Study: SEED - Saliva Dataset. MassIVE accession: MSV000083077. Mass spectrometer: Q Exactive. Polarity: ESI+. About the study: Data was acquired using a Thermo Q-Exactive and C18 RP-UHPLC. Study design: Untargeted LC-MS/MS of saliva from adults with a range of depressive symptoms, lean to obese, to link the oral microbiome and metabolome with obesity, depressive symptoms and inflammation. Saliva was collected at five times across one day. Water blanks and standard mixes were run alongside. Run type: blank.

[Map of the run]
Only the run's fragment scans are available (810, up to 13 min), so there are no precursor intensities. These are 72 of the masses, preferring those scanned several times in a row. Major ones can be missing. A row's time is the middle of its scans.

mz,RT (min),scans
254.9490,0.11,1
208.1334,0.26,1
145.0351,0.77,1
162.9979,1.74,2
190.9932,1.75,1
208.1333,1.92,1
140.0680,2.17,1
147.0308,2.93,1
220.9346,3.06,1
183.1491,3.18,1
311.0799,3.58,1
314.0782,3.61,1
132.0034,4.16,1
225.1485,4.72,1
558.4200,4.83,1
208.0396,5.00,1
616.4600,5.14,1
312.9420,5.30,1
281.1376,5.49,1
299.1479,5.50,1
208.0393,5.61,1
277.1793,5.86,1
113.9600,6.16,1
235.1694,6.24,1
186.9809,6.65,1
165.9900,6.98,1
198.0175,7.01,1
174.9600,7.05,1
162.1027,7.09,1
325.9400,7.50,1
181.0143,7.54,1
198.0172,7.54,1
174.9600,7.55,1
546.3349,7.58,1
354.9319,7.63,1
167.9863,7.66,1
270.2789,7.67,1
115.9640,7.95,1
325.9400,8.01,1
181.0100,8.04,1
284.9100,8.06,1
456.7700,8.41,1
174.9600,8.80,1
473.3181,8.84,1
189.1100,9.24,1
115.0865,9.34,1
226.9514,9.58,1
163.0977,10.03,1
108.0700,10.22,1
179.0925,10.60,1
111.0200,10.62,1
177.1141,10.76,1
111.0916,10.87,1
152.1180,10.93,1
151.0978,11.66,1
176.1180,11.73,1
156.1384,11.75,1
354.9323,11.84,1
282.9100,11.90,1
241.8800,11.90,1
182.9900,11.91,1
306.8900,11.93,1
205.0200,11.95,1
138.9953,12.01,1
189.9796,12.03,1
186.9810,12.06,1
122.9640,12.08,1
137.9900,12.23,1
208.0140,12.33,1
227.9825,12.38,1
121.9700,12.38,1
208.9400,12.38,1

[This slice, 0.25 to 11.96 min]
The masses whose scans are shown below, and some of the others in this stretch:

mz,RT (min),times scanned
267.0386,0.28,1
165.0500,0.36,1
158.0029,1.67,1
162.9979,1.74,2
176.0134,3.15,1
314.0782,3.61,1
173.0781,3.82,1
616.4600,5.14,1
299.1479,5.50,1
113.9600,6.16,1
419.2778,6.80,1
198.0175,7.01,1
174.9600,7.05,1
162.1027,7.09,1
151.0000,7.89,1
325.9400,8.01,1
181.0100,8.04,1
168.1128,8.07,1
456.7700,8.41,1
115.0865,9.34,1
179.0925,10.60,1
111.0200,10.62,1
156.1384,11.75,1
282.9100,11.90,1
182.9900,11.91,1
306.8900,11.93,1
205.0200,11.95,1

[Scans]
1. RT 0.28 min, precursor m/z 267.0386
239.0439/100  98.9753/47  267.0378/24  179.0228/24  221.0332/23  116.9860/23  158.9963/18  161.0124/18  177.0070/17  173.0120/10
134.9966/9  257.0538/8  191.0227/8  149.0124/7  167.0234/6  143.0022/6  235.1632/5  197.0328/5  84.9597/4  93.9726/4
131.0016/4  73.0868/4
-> Likely metal adduct ion.

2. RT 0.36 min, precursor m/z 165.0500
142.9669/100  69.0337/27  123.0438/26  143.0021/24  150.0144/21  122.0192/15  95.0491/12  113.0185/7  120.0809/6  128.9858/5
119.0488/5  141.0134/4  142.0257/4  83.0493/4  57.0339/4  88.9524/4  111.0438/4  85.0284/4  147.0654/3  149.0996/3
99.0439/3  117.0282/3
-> No confident match or formula.

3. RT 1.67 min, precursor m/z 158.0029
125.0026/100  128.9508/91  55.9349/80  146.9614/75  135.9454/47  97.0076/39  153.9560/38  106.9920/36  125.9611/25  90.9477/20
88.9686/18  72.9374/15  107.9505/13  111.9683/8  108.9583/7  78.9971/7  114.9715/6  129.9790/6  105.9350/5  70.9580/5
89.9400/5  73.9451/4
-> Likely inorganic or metal-containing ion.

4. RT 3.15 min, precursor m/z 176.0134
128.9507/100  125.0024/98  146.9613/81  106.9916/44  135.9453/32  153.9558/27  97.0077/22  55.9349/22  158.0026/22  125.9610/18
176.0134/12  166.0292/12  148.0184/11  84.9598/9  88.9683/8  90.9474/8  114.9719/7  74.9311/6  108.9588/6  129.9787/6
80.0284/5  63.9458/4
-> Neutral losses: H2O to 158.0026, CO to 148.0184.

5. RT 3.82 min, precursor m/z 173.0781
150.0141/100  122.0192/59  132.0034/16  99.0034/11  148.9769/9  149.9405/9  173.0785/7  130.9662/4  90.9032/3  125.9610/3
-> Tentative composition C6H14NaO4+. The call may need more than this one scan. Much of the strong signal is not assigned to this ion.

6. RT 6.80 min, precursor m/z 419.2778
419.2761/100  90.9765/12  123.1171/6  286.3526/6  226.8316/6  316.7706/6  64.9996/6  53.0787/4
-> Tentative composition C23H40NaO5+. Another ion of the same compound would help confirm this.

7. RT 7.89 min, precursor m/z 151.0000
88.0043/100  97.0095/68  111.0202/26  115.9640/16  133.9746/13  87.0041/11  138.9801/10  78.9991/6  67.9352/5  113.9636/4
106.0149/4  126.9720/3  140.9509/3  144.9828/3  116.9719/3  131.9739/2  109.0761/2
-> Neutral losses: NH3 to 133.9746, H2O + NH3 to 115.9640.

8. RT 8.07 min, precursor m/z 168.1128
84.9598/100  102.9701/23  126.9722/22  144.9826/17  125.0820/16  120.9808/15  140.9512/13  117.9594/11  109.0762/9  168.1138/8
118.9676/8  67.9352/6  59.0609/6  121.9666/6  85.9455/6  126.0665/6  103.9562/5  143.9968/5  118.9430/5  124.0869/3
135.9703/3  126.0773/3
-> Tentative composition C8H14N3O+. Much of the strong signal is not assigned to this ion.

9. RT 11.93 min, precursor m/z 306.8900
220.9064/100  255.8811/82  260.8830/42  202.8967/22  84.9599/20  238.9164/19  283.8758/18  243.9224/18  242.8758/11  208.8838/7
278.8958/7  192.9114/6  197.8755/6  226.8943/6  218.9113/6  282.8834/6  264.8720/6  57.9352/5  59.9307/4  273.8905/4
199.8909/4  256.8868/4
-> Likely inorganic or metal-containing ion.

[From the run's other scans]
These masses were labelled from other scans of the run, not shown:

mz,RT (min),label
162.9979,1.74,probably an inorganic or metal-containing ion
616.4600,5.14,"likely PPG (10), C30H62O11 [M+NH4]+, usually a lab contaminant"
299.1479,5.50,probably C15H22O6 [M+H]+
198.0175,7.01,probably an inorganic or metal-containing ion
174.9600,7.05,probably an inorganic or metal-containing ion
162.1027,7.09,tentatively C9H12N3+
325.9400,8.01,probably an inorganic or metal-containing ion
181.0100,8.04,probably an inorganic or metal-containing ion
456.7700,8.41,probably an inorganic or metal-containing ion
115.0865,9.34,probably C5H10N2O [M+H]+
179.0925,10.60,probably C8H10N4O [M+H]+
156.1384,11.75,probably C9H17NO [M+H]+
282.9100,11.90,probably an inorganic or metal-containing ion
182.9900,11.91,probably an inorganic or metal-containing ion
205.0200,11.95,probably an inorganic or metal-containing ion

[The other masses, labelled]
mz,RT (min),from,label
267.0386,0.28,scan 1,probably a metal adduct ion
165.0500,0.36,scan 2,not assigned
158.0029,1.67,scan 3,probably an inorganic or metal-containing ion
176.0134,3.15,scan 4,not assigned
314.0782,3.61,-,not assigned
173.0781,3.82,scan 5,tentatively C6H14NaO4+ (the spectrum may be mixed)
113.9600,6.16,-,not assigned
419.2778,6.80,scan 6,tentatively C23H40NaO5+
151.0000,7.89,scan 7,not assigned
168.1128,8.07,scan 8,tentatively C8H14N3O+ (the spectrum may be mixed)
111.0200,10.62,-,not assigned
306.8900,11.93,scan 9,probably an inorganic or metal-containing ion